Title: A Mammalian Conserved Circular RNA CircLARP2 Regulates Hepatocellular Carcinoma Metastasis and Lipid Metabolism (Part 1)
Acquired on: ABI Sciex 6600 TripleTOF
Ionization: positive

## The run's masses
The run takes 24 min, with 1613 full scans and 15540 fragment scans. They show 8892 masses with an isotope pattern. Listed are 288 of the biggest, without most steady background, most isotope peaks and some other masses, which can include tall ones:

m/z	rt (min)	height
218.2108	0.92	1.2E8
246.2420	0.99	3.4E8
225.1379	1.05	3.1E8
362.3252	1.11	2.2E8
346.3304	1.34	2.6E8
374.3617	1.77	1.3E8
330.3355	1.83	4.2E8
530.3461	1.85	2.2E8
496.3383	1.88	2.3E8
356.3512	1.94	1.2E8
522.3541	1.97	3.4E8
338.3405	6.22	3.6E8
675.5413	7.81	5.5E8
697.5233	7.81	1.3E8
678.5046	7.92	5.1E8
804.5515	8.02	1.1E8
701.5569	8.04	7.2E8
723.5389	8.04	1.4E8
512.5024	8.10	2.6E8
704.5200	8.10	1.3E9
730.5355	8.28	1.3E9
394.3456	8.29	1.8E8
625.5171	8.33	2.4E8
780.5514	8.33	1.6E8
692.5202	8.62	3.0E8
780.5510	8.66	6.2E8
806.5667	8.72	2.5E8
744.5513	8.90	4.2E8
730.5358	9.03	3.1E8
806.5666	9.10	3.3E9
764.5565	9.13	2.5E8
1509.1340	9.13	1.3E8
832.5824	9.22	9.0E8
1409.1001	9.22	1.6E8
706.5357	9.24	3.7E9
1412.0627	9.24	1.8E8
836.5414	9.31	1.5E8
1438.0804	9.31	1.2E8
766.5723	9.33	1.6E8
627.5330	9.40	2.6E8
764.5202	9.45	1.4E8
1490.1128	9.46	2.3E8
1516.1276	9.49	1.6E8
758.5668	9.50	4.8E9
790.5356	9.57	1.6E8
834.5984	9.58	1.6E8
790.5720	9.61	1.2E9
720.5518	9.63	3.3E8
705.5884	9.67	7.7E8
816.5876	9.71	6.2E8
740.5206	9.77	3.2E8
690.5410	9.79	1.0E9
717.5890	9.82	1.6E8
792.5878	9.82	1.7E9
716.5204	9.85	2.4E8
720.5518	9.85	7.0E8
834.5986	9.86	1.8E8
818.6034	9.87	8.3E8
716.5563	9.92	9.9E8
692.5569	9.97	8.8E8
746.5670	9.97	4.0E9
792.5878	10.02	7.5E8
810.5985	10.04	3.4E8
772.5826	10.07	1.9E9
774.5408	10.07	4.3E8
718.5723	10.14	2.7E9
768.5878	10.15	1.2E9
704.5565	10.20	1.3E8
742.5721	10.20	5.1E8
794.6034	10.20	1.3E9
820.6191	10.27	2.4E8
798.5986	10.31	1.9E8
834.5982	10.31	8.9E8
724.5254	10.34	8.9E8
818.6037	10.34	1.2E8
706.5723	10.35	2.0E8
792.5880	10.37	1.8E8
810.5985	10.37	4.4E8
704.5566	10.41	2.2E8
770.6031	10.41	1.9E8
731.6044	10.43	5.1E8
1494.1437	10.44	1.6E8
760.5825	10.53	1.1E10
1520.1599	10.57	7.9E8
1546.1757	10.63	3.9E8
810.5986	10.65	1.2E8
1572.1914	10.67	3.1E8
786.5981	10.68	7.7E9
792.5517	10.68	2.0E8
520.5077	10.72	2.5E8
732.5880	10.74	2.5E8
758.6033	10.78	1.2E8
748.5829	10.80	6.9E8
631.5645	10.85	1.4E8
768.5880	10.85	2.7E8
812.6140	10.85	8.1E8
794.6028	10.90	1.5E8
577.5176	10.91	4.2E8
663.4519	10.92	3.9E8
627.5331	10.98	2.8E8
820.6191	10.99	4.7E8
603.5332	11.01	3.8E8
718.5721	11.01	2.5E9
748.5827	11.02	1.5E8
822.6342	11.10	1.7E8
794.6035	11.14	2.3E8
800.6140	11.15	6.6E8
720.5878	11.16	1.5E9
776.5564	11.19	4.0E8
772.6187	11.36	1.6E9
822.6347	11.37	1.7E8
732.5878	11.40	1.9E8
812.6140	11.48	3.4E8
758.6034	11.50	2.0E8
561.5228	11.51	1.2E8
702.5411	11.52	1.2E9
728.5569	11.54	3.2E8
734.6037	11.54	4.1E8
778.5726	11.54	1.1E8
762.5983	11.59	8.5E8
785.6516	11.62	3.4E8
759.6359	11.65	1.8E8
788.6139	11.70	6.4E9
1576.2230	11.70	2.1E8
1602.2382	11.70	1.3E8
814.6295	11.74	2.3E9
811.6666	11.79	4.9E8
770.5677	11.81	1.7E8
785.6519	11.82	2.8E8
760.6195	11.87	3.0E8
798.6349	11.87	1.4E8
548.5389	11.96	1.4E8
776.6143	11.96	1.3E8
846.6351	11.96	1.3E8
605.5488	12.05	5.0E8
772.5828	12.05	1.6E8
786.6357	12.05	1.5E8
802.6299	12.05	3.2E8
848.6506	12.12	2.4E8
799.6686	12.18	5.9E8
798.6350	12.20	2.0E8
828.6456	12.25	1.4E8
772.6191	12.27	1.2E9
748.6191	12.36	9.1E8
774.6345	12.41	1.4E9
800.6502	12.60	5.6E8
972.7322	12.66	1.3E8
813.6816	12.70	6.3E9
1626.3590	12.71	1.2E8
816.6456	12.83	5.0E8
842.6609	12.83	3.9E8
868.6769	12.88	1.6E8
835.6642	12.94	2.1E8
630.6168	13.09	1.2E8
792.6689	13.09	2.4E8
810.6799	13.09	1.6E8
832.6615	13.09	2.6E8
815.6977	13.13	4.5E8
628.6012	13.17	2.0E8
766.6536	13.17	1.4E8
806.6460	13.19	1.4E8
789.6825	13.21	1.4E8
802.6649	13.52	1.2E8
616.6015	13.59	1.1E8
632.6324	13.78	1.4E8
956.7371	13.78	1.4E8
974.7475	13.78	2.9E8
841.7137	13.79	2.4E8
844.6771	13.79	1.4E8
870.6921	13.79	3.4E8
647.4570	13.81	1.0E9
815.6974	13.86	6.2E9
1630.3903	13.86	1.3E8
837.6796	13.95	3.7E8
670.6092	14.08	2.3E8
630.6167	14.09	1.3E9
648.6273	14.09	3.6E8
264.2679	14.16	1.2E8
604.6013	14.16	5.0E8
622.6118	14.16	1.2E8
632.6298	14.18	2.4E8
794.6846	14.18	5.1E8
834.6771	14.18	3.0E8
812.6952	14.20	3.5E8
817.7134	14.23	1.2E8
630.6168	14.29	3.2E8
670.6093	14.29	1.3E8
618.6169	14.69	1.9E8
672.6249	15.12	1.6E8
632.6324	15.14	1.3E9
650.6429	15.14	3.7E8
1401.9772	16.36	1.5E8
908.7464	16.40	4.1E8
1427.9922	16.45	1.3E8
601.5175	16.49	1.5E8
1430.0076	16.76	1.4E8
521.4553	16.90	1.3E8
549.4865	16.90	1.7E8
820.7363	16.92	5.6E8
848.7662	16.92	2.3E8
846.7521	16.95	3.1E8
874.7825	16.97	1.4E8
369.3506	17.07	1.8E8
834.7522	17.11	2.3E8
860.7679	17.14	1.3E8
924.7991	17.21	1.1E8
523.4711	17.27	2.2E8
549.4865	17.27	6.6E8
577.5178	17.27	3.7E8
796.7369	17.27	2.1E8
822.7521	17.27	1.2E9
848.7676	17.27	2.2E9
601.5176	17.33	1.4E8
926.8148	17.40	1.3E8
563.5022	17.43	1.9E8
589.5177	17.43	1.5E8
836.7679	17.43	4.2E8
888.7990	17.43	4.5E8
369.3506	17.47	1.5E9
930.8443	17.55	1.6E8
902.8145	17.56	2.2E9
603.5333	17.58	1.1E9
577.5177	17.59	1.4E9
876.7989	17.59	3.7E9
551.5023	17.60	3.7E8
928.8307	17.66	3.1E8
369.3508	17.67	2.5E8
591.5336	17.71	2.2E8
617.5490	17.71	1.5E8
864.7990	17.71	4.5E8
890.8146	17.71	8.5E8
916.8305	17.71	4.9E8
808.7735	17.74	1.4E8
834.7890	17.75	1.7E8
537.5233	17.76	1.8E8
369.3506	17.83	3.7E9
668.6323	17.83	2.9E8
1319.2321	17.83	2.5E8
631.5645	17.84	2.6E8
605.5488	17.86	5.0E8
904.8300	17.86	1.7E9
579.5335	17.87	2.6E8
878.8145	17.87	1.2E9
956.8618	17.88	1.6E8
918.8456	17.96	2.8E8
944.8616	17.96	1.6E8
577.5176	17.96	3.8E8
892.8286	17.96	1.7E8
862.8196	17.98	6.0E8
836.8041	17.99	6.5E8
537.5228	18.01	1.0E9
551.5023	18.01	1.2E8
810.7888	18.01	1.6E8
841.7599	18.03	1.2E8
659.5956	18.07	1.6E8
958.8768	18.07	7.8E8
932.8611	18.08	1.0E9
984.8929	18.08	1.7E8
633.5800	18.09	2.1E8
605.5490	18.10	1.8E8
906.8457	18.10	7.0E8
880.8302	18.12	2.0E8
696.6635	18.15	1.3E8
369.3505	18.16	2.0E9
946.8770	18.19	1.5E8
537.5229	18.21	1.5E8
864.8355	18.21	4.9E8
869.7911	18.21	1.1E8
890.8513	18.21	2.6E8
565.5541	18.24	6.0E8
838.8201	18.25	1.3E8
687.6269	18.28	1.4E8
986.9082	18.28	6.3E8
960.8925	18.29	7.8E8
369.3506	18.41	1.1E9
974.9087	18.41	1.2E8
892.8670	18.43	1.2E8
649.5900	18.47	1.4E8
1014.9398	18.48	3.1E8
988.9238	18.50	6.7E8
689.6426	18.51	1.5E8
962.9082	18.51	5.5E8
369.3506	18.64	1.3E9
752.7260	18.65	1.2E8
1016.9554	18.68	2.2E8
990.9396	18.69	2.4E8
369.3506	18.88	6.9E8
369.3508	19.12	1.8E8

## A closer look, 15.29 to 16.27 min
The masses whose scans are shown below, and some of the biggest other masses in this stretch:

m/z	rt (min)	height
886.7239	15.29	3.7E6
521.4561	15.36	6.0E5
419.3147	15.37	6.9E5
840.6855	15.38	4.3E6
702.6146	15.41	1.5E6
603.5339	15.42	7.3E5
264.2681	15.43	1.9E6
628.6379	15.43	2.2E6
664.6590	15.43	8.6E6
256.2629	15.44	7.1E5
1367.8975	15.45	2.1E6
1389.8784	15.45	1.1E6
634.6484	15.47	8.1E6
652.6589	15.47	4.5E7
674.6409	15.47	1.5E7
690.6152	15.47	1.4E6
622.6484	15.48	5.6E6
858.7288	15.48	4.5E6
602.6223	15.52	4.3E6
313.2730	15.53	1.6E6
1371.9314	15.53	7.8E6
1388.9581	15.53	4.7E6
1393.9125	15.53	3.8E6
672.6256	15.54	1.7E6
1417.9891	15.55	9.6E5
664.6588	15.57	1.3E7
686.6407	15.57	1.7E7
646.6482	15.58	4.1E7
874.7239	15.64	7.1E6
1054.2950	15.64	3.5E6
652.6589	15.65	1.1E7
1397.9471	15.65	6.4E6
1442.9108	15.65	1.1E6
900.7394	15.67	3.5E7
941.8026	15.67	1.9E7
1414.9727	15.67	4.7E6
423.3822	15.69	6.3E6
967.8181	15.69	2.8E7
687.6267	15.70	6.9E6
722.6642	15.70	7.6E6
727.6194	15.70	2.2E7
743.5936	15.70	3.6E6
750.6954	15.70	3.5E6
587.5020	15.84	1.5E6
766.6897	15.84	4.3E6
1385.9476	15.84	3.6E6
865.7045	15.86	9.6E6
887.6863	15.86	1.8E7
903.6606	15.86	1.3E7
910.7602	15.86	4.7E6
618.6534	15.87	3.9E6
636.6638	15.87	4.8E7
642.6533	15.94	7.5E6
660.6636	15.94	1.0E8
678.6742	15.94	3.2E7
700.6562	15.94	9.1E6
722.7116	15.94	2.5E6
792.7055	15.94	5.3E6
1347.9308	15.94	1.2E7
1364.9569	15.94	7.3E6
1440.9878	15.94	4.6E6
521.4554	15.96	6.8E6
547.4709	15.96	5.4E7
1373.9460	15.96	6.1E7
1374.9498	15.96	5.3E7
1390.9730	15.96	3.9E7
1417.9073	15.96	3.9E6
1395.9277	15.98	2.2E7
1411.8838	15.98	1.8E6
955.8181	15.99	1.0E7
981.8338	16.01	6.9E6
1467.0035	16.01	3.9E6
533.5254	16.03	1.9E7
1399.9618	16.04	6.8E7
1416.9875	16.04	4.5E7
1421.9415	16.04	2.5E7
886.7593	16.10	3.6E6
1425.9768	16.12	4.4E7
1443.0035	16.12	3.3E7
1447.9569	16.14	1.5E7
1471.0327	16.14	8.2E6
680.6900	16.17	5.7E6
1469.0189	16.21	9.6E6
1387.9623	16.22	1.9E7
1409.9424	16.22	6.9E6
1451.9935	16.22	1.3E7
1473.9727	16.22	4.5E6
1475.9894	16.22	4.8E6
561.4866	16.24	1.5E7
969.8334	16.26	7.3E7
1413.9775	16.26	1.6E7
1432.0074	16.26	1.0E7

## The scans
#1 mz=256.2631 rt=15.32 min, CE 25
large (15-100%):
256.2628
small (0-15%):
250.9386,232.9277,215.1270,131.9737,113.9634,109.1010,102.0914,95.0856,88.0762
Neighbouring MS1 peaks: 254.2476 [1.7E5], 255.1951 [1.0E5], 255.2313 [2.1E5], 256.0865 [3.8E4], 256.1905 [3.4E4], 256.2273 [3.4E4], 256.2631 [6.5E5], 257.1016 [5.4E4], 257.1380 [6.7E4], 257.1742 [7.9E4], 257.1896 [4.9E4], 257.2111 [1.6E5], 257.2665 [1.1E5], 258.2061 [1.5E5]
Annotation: Ion C16H34NO+, likely [M+H]+ of C16H33NO; structure open.

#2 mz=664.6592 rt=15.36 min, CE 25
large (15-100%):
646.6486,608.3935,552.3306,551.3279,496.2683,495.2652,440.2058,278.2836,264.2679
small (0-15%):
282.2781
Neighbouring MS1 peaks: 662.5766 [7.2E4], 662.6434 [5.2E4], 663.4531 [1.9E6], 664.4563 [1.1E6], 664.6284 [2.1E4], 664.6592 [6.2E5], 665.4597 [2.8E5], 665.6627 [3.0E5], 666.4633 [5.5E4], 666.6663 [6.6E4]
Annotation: Tentatively the lipid Cer 43:1;O2 (C43H85NO3, [M+H]+). Much of the strong signal is not assigned to this ion. The spectrum may be mixed.

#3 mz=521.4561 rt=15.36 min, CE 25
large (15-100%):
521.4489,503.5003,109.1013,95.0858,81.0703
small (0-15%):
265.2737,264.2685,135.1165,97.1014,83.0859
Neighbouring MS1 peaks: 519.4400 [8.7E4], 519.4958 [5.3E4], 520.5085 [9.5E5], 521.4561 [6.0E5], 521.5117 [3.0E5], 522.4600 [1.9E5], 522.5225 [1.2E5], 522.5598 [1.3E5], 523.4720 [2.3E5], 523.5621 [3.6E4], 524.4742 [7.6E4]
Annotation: Low-mass fragments fit 135.1165 C10H15+, 109.1013 C8H13+, 97.1014 C7H13+, 95.0858 C7H11+, 83.0859 C6H11+, 81.0703 C6H9+. Formula: undetermined. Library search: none.

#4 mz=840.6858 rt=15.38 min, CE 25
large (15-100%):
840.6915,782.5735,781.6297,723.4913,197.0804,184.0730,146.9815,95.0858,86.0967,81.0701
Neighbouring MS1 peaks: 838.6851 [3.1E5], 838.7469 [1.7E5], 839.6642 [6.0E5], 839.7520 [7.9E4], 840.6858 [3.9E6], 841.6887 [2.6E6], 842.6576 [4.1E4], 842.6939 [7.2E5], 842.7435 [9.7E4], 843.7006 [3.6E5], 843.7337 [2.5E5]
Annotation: Low-mass fragments fit 95.0858 C7H11+, 86.0967 C5H12N+, 81.0701 C6H9+. Formula: undetermined. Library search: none.

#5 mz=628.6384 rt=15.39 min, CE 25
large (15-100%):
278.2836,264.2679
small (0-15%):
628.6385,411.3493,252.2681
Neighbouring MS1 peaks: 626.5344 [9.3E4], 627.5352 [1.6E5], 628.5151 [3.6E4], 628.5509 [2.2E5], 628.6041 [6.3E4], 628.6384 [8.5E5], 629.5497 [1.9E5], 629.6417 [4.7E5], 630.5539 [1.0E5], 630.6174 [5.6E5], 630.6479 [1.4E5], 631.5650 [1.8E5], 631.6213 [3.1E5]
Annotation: Elutes with scan 2, and together they fit one molecule, C43H85NO3, as [M+H]+ there and [M+H-2H2O]+ here. That would make the ion C43H82NO+.
Assigned peaks: 264.2679 C18H34N+ | 278.2836 C19H36N+ | 628.6385 C43H82NO+ (precursor)

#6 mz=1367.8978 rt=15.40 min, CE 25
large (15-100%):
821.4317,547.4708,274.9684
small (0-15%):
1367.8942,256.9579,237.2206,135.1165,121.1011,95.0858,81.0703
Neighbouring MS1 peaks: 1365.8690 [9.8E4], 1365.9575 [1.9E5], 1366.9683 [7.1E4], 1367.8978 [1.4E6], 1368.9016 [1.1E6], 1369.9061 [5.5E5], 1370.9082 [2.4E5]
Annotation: Ion formula probably C73H134NaO17P2+. Much of the strong signal is not assigned to this ion.

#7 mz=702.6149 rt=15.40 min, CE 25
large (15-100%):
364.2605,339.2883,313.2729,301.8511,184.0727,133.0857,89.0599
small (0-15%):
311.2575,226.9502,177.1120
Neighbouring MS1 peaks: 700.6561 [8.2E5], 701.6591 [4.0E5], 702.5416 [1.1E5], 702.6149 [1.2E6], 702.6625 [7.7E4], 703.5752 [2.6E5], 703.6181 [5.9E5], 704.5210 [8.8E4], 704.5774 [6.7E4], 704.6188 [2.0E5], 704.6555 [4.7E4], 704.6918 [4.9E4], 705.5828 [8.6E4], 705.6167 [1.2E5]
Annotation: Elutes with scan 2, and together they fit one molecule, C43H85NO3, as [M+H]+ there and [M+K]+ here. Without that clue: Low-mass fragments fit 133.0857 C6H13O3+, 89.0599 C4H9O2+. Commonly read as 133.0857 (polyethylene glycol unit), 89.0599 (polyethylene glycol unit), though other structures fit. Formula: undetermined. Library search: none.

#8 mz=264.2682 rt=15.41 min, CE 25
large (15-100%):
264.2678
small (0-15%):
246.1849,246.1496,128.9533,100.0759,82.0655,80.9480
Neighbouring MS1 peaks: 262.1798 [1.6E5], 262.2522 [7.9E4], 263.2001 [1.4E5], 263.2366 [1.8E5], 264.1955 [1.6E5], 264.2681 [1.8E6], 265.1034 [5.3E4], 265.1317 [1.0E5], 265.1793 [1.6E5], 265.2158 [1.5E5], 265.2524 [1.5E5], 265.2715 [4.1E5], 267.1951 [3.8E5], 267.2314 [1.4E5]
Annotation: The ion is C18H34N+. Another ion of the same compound would help confirm this.

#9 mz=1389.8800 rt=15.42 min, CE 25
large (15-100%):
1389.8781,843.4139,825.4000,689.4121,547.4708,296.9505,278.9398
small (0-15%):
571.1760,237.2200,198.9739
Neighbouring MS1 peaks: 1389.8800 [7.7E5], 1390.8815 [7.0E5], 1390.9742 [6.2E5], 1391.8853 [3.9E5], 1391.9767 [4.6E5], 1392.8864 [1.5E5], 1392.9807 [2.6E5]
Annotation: Formula: undetermined. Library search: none.

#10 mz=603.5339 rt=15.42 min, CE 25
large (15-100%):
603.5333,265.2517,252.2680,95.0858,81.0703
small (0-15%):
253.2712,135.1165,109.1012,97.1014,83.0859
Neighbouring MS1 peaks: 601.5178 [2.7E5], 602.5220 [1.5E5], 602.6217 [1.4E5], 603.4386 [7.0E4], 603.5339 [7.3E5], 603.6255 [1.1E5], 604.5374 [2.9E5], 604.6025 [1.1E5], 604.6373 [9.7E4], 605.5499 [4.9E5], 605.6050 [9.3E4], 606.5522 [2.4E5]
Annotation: Low-mass fragments fit 135.1165 C10H15+, 109.1012 C8H13+, 97.1014 C7H13+, 95.0858 C7H11+, 83.0859 C6H11+, 81.0703 C6H9+. Formula: undetermined. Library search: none.

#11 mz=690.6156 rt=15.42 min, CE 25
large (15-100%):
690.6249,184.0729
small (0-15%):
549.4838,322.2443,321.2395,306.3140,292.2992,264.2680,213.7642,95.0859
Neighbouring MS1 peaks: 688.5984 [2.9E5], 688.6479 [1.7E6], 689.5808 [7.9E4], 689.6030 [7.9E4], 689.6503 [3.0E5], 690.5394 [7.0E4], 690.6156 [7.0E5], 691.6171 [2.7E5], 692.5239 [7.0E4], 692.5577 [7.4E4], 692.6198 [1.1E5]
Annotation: Low-mass fragments fit 95.0859 C7H11+. Tentative formulas, best first: C40H85NO5P+ 0.17. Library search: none.

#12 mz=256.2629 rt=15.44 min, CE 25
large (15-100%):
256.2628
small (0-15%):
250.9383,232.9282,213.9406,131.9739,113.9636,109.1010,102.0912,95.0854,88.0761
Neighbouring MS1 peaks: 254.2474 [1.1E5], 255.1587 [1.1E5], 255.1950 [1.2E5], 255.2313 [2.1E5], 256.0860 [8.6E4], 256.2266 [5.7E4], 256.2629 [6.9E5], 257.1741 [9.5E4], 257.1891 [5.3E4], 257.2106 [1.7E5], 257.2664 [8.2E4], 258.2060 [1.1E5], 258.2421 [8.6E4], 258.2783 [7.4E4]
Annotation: Ion formula probably C16H34NO+. This scan alone may not settle the call.

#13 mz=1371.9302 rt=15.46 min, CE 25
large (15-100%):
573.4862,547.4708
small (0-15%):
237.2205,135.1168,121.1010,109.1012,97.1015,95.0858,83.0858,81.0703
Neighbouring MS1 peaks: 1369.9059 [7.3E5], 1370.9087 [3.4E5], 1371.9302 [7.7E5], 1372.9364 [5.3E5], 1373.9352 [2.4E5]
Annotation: Ion formula probably C75H137O17P2+. Another ion of the same compound would help confirm this. Much of the strong signal is not assigned to this ion.

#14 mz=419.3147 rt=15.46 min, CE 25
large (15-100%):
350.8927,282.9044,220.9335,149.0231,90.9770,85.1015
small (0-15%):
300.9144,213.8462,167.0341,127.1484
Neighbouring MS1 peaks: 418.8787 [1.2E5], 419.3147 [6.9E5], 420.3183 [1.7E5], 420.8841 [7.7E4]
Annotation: [M+H]+ of C26H42O4; a weak lead is Diisononyl phthalate, CC(C)CCCCCCOC(=O)c1ccccc1C(=O)OCCCCCCC(C)C or something close to it. Likely class: Benzene and substituted derivatives. This scan alone may not settle the call.
Assigned peaks: 85.1015 C6H13+ | 127.1484 C9H19+ | 149.0231 C8H5O3+ | 167.0341 C8H7O4+

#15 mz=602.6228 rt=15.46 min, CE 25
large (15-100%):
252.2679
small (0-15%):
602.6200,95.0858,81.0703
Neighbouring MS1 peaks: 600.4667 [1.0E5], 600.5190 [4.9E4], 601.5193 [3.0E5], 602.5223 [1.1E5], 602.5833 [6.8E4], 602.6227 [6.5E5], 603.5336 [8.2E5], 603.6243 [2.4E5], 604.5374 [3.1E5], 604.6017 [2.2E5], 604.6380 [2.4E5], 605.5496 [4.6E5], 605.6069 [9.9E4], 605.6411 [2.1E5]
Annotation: Tentative formulas, best first: C41H80NO+ 0.89. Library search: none.

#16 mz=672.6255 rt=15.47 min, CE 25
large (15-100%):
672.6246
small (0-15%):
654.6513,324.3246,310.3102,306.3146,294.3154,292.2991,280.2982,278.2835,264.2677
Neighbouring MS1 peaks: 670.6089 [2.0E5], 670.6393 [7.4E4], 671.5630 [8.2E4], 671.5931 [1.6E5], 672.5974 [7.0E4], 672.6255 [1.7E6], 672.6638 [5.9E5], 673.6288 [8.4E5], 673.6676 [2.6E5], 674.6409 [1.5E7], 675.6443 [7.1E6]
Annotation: Tentatively the lipid Cer 42:1;O2 (C42H83NO3, [M+Na]+). Another ion of the same compound would help confirm this.
Assigned peaks: 264.2677 C18H34N+ | 278.2835 C19H36N+ | 292.2991 C20H38N+ | 294.3154 C20H40N+ | 310.3102 C20H40NO+ | 672.6246 C42H83NNaO3+ (precursor)

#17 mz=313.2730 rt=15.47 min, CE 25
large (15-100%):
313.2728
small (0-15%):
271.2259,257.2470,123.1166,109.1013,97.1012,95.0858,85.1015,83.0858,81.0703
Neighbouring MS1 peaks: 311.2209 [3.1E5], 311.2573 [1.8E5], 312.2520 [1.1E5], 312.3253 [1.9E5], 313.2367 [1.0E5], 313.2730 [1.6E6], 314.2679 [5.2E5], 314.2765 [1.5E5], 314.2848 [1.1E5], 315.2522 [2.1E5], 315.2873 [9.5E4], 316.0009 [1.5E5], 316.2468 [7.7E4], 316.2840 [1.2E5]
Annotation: The ion is C19H37O3+. Possibly formed in the source.
Assigned peaks: 81.0703 C6H9+ | 83.0858 C6H11+ | 85.1015 C6H13+ | 95.0858 C7H11+ | 97.1012 C7H13+ | 109.1013 C8H13+ | 123.1166 C9H15+ | 257.2470 C16H33O2+ (C3H4O lost) | 313.2728 C19H37O3+ (precursor)

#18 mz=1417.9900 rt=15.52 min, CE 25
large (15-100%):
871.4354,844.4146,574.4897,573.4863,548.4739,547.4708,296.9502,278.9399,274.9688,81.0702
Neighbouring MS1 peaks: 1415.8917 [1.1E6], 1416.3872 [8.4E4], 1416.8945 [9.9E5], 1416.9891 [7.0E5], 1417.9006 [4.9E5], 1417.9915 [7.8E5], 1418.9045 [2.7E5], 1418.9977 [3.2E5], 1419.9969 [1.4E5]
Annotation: Low-mass fragments fit 81.0702 C6H9+. Formula: undetermined. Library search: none.

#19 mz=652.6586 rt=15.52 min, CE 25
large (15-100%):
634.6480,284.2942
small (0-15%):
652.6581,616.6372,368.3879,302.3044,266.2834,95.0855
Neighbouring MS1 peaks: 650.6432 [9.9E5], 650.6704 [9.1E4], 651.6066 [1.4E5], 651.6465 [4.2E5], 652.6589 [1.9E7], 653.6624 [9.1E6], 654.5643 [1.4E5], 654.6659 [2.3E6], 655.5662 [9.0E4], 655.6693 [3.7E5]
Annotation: Cer 42:0;O2, C42H85NO3, [M+H]+ (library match). Only the total of carbons and double bonds is known.
Assigned peaks: 95.0855 C7H11+ | 266.2834 C18H36N+ | 284.2942 C18H38NO+ | 368.3879 C24H50NO+ | 634.6480 C42H84NO2+ (H2O lost) | 652.6581 C42H86NO3+ (precursor)

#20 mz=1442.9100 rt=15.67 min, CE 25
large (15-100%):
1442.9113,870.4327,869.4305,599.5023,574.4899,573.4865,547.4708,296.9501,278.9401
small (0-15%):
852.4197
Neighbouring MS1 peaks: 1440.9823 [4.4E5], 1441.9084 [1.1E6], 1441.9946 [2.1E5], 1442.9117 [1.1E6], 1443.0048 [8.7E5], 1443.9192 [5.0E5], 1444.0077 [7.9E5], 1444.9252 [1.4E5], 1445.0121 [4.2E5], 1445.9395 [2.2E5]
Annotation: Formula: undetermined. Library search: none.

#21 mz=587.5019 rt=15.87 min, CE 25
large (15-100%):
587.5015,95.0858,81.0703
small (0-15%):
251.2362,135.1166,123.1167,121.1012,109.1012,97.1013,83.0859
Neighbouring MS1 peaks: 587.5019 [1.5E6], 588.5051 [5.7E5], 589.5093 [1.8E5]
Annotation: Ion formula probably C38H67O4+.
Assigned peaks: 81.0703 C6H9+ | 83.0859 C6H11+ | 95.0858 C7H11+ | 97.1013 C7H13+ | 109.1012 C8H13+ | 121.1012 C9H13+ | 123.1167 C9H15+ | 135.1166 C10H15+ | 251.2362 C17H31O+ | 587.5015 C38H67O4+ (precursor)

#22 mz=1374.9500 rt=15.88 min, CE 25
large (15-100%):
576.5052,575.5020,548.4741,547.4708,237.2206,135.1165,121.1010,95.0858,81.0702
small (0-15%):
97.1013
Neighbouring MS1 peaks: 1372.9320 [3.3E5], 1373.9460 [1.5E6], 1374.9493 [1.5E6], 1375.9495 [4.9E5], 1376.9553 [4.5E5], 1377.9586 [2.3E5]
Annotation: The ion is C75H139O17P2+. What was isolated is the M+1 isotope of that ion.

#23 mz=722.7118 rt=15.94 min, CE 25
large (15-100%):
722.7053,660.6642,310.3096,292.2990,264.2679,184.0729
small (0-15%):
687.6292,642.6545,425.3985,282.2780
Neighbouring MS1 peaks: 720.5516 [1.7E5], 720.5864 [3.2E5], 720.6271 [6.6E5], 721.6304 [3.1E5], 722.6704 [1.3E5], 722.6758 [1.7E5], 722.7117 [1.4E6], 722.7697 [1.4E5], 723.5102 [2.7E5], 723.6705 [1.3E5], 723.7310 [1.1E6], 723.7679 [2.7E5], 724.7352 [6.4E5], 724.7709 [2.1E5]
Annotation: Tentative formulas, best first: C45H92N3O3+ 0.11. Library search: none.

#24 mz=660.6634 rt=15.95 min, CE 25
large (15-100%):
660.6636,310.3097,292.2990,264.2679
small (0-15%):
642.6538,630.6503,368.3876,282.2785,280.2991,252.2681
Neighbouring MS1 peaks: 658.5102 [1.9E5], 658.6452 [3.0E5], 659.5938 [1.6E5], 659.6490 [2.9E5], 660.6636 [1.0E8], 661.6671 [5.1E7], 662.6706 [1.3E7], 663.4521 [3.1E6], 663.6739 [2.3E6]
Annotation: The ion is C44H86NO2+.
Assigned peaks: 252.2681 C17H34N+ | 264.2679 C18H34N+ | 280.2991 C19H38N+ | 282.2785 C18H36NO+ | 310.3097 C20H40NO+ | 642.6538 C44H84NO+ (H2O lost) | 660.6636 C44H86NO2+ (precursor)

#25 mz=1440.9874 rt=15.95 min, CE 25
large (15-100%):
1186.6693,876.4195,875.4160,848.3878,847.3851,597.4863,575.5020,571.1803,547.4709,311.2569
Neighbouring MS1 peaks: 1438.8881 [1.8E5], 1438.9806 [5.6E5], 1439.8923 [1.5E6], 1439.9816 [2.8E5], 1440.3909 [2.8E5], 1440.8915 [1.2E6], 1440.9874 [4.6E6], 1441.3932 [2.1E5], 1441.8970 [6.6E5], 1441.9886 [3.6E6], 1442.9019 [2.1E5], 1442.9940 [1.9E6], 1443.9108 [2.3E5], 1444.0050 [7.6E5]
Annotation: Ion formula probably C79H144NO17P2+. This scan alone may not settle the call. Much of the strong signal is not assigned to this ion.

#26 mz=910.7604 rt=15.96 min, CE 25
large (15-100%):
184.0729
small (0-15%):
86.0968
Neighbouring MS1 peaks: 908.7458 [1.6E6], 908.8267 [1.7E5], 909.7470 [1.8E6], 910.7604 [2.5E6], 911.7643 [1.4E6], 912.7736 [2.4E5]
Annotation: Probably PC O-46:3, C54H104NO7P, as [M+H]+.
Assigned peaks: 184.0729 C5H15NO4P+

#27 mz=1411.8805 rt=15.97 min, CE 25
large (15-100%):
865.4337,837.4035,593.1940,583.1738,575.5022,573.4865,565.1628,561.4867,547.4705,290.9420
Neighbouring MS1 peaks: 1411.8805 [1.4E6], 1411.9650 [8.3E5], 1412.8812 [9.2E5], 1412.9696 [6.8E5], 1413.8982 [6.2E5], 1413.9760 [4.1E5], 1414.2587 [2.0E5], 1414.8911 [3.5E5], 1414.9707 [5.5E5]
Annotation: Formula: undetermined. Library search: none.

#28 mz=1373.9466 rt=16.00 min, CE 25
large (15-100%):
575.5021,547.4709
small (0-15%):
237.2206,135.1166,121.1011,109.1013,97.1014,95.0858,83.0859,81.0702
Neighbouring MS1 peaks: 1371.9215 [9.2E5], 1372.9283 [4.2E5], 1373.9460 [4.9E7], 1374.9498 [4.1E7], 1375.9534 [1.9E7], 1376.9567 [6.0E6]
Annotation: The ion is C75H139O17P2+. Much of the strong signal is not assigned to this ion.

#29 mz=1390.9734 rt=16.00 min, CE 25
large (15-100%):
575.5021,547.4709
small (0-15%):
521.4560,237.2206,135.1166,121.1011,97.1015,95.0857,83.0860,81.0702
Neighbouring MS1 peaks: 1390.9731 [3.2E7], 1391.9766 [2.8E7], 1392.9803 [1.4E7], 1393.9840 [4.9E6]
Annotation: Comes out with scan 28, and the two masses fit one molecule, C75H138O17P2, as [M+H]+ there and [M+NH4]+ here. That would make the ion C75H142NO17P2+.

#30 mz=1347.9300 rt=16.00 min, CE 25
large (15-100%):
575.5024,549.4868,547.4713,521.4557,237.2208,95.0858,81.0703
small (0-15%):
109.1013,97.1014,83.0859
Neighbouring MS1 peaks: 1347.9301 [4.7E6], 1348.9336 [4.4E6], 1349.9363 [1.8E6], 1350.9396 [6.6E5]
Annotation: Ion formula probably C73H137O17P2+. Much of the strong signal is not assigned to this ion.

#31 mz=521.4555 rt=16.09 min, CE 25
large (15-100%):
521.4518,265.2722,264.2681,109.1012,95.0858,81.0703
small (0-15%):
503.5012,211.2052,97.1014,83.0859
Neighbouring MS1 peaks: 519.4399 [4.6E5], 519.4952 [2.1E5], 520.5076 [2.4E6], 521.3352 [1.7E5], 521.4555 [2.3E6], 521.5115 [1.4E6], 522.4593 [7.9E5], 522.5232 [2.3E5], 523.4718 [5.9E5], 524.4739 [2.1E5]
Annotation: Low-mass fragments fit 109.1012 C8H13+, 97.1014 C7H13+, 95.0858 C7H11+, 83.0859 C6H11+, 81.0703 C6H9+. Formula: undetermined. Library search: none.

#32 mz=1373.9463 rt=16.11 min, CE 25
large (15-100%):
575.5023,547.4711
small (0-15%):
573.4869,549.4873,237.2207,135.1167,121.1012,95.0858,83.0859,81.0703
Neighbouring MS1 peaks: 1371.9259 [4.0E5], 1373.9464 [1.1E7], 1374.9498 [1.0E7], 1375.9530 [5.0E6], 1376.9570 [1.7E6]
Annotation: The ion is C75H139O17P2+. Much of the strong signal is not assigned to this ion.

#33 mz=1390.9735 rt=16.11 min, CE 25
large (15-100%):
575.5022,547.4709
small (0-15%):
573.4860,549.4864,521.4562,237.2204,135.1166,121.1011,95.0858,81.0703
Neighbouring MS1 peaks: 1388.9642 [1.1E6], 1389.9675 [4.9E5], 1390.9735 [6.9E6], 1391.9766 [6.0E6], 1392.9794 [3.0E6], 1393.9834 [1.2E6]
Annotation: Appears at about the same time as scan 28, and the two masses fit one molecule, C75H138O17P2, as [M+H]+ there and [M+NH4]+ here. So this ion is probably C75H142NO17P2+.

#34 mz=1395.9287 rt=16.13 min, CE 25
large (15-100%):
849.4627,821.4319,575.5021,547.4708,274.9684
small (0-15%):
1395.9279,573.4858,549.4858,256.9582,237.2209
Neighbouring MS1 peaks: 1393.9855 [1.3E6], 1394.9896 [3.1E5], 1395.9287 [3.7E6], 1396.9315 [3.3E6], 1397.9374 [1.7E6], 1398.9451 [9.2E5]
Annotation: Elutes with scan 28, and together they fit one molecule, C75H138O17P2, as [M+H]+ there and [M+Na]+ here. So this ion is probably C75H138NaO17P2+.

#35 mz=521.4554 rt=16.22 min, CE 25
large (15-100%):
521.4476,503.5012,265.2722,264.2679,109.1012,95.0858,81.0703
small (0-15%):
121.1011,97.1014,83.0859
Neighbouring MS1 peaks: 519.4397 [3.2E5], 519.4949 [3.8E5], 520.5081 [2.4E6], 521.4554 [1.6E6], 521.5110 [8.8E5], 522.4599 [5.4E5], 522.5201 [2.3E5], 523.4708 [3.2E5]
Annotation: Low-mass fragments fit 121.1011 C9H13+, 109.1012 C8H13+, 97.1014 C7H13+, 95.0858 C7H11+, 83.0859 C6H11+, 81.0703 C6H9+. Formula: undetermined. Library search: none.

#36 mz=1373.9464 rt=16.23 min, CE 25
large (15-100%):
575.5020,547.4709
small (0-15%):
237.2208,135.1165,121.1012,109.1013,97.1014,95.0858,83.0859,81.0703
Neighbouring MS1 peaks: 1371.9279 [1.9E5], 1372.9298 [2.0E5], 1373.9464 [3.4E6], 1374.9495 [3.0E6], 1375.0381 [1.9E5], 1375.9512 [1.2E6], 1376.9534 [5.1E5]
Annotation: Appears at about the same time as scan 34, and together they fit one molecule, C75H138O17P2, as [M+Na]+ there and [M+H]+ here. So this ion is probably C75H139O17P2+.

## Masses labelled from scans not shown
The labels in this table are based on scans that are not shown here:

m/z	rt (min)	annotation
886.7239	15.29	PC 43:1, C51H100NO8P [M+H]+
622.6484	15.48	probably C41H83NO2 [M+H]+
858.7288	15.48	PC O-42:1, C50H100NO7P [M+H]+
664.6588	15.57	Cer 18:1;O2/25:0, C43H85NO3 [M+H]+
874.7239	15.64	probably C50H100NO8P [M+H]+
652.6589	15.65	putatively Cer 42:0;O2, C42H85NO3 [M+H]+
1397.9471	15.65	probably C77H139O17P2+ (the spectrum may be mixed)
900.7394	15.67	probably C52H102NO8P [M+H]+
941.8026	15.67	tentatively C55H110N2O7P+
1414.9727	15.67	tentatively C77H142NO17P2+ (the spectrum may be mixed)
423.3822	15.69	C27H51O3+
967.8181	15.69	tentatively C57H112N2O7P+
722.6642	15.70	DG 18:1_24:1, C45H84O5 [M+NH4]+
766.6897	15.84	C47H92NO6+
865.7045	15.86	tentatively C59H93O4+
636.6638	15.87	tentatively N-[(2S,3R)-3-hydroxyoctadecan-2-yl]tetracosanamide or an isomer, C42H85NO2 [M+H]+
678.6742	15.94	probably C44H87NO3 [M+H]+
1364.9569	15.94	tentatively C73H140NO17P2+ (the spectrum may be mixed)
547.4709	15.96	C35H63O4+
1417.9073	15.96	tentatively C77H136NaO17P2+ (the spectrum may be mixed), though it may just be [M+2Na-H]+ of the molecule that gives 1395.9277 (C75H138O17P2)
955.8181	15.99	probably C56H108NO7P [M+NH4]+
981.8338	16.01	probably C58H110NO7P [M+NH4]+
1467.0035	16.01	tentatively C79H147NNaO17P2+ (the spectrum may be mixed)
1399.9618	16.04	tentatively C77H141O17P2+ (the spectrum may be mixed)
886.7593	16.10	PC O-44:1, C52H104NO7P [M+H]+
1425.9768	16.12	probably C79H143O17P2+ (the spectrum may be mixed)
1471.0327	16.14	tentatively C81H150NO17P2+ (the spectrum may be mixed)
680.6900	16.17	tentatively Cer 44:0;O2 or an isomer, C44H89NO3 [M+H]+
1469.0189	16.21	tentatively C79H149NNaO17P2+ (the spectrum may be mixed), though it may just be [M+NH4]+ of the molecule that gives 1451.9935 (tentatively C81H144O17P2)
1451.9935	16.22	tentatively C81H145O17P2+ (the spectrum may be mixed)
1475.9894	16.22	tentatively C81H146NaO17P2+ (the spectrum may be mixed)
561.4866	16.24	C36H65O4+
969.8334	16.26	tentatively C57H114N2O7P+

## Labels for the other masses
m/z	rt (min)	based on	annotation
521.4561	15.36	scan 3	unlabelled
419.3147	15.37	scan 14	tentatively Diisononyl phthalate or an isomer, C26H42O4 [M+H]+, usually a lab contaminant
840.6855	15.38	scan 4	unlabelled
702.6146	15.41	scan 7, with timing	probably [M+K]+ of the molecule that gives 664.6590 (tentatively Cer 43:1;O2)
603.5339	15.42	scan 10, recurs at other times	unlabelled (perhaps background, or a peak's tail)
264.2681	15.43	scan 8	probably C18H34N+
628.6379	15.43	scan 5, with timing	probably [M+H-2H2O]+ of the molecule that gives 664.6590 (tentatively Cer 43:1;O2)
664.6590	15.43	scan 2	tentatively Cer 43:1;O2, C43H85NO3 [M+H]+ (the spectrum may be mixed)
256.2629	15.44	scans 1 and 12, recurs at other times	probably C16H33NO [M+H]+ (perhaps background, or a peak's tail)
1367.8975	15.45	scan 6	tentatively C73H134NaO17P2+ (the spectrum may be mixed)
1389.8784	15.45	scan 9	unlabelled
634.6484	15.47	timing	probably [M+H-H2O]+ of the molecule that gives 652.6589 (putatively Cer 42:0;O2)
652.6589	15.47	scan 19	putatively Cer 42:0;O2, C42H85NO3 [M+H]+
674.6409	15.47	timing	probably [M+Na]+ of the molecule that gives 652.6589 (putatively Cer 42:0;O2)
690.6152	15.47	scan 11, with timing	probably [M+K]+ of the molecule that gives 652.6589 (putatively Cer 42:0;O2)
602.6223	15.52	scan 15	unlabelled
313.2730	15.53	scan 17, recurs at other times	C19H37O3+ (perhaps background, or a peak's tail)
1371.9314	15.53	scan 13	tentatively C75H137O17P2+ (the spectrum may be mixed), which with 1393.9125 and 1388.9581 fits [M+H]+ of C75H136O17P2
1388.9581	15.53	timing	probably [M+NH4]+ of the molecule that gives 1371.9314 (tentatively C75H136O17P2)
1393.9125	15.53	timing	probably [M+Na]+ of the molecule that gives 1371.9314 (tentatively C75H136O17P2)
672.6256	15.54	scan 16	tentatively Cer 42:1;O2, C42H83NO3 [M+Na]+
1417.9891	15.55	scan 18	unlabelled
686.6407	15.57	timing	probably [M+Na]+ of the molecule that gives 664.6588 (Cer 18:1;O2/25:0)
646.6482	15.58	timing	probably [M+H-H2O]+ of the molecule that gives 664.6588 (Cer 18:1;O2/25:0)
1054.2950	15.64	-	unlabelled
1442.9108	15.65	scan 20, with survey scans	probably an isotope peak of 1441.9069
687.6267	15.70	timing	probably [M+H-H2O]+ of the molecule that gives 722.6642 (DG 18:1_24:1)
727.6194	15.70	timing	probably [M+Na]+ of the molecule that gives 722.6642 (DG 18:1_24:1)
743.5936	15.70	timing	probably [M+K]+ of the molecule that gives 722.6642 (DG 18:1_24:1)
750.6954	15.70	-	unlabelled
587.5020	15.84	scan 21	tentatively C38H67O4+
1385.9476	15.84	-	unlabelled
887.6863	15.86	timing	probably [M+Na]+ of the molecule that gives 865.7045 (tentatively C59H92O4)
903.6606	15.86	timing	probably [M+K]+ of the molecule that gives 865.7045 (tentatively C59H92O4)
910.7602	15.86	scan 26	likely PC O-46:3, C54H104NO7P [M+H]+
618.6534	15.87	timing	probably [M+H-H2O]+ of the molecule that gives 636.6638 (C42H85NO2)
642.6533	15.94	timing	probably [M+H-2H2O]+ of the molecule that gives 678.6742 (C44H87NO3)
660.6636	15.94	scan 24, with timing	probably [M+H-H2O]+ of the molecule that gives 678.6742 (C44H87NO3)
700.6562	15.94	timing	probably [M+Na]+ of the molecule that gives 678.6742 (C44H87NO3)
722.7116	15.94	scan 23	unlabelled
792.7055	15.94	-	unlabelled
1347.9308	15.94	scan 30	tentatively C73H137O17P2+ (the spectrum may be mixed)
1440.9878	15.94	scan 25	tentatively C79H144NO17P2+ (the spectrum may be mixed)
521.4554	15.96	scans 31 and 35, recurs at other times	unlabelled (perhaps background, or a peak's tail)
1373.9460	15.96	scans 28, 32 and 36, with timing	probably [M+H]+ of the molecule that gives 1395.9277 (C75H138O17P2)
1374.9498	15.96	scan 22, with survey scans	probably an isotope peak of 1373.9460
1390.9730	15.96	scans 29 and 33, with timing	probably [M+NH4]+ of the molecule that gives 1395.9277 (C75H138O17P2)
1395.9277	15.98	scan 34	probably C75H138O17P2 [M+Na]+ (the spectrum may be mixed)
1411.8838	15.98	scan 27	unlabelled
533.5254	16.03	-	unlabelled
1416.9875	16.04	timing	probably [M+NH4]+ of the molecule that gives 1399.9618 (tentatively C77H140O17P2)
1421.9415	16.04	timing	probably [M+Na]+ of the molecule that gives 1399.9618 (tentatively C77H140O17P2)
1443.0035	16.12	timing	probably [M+NH4]+ of the molecule that gives 1425.9768 (C79H142O17P2)
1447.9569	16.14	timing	probably [M+Na]+ of the molecule that gives 1425.9768 (C79H142O17P2)
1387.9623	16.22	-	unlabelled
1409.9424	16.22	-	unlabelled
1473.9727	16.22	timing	probably [M+Na]+ of the molecule that gives 1451.9935 (tentatively C81H144O17P2)
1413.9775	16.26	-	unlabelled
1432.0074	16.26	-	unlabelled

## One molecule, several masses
- At 15.43 min, 3 masses probably come from one molecule, tentatively Cer 43:1;O2 (C43H85NO3): 664.6590 [M+H]+, 702.6146 [M+K]+ and 628.6379 [M+H-2H2O]+.
- At 15.47 min, 4 masses probably come from one molecule, putatively Cer 42:0;O2 (C42H85NO3): 652.6589 [M+H]+, 674.6409 [M+Na]+, 690.6152 [M+K]+ and 634.6484 [M+H-H2O]+.
- At 15.53 min, 3 masses probably come from one molecule, C75H136O17P2: 1371.9314 [M+H]+, 1393.9125 [M+Na]+ and 1388.9581 [M+NH4]+.
- At 15.57 min, 3 masses probably come from one molecule, Cer 18:1;O2/25:0 (C43H85NO3): 664.6588 [M+H]+, 686.6407 [M+Na]+ and 646.6482 [M+H-H2O]+.
- At 15.70 min, 4 masses probably come from one molecule, DG 18:1_24:1 (C45H84O5): 722.6642 [M+NH4]+, 727.6194 [M+Na]+, 743.5936 [M+K]+ and 687.6267 [M+H-H2O]+.
- At 15.86 min, 3 masses probably come from one molecule, C59H92O4: 865.7045 [M+H]+, 887.6863 [M+Na]+ and 903.6606 [M+K]+.
- At 15.87 min, 2 masses probably come from one molecule, tentatively N-[(2S,3R)-3-hydroxyoctadecan-2-yl]tetracosanamide or an isomer (C42H85NO2): 636.6638 [M+H]+ and 618.6534 [M+H-H2O]+.
- At 15.94 min, 4 masses probably come from one molecule, C44H87NO3: 678.6742 [M+H]+, 700.6562 [M+Na]+, 660.6636 [M+H-H2O]+ and 642.6533 [M+H-2H2O]+.
- At 15.98 min, 3 masses probably come from one molecule, C75H138O17P2: 1395.9277 [M+Na]+, 1373.9460 [M+H]+ and 1390.9730 [M+NH4]+.
- At 16.04 min, 3 masses probably come from one molecule, C77H140O17P2: 1399.9618 [M+H]+, 1421.9415 [M+Na]+ and 1416.9875 [M+NH4]+.
- At 16.12 min, 3 masses probably come from one molecule, C79H142O17P2: 1425.9768 [M+H]+, 1447.9569 [M+Na]+ and 1443.0035 [M+NH4]+.
- At 16.22 min, 2 masses probably come from one molecule, C81H144O17P2: 1451.9935 [M+H]+ and 1473.9727 [M+Na]+.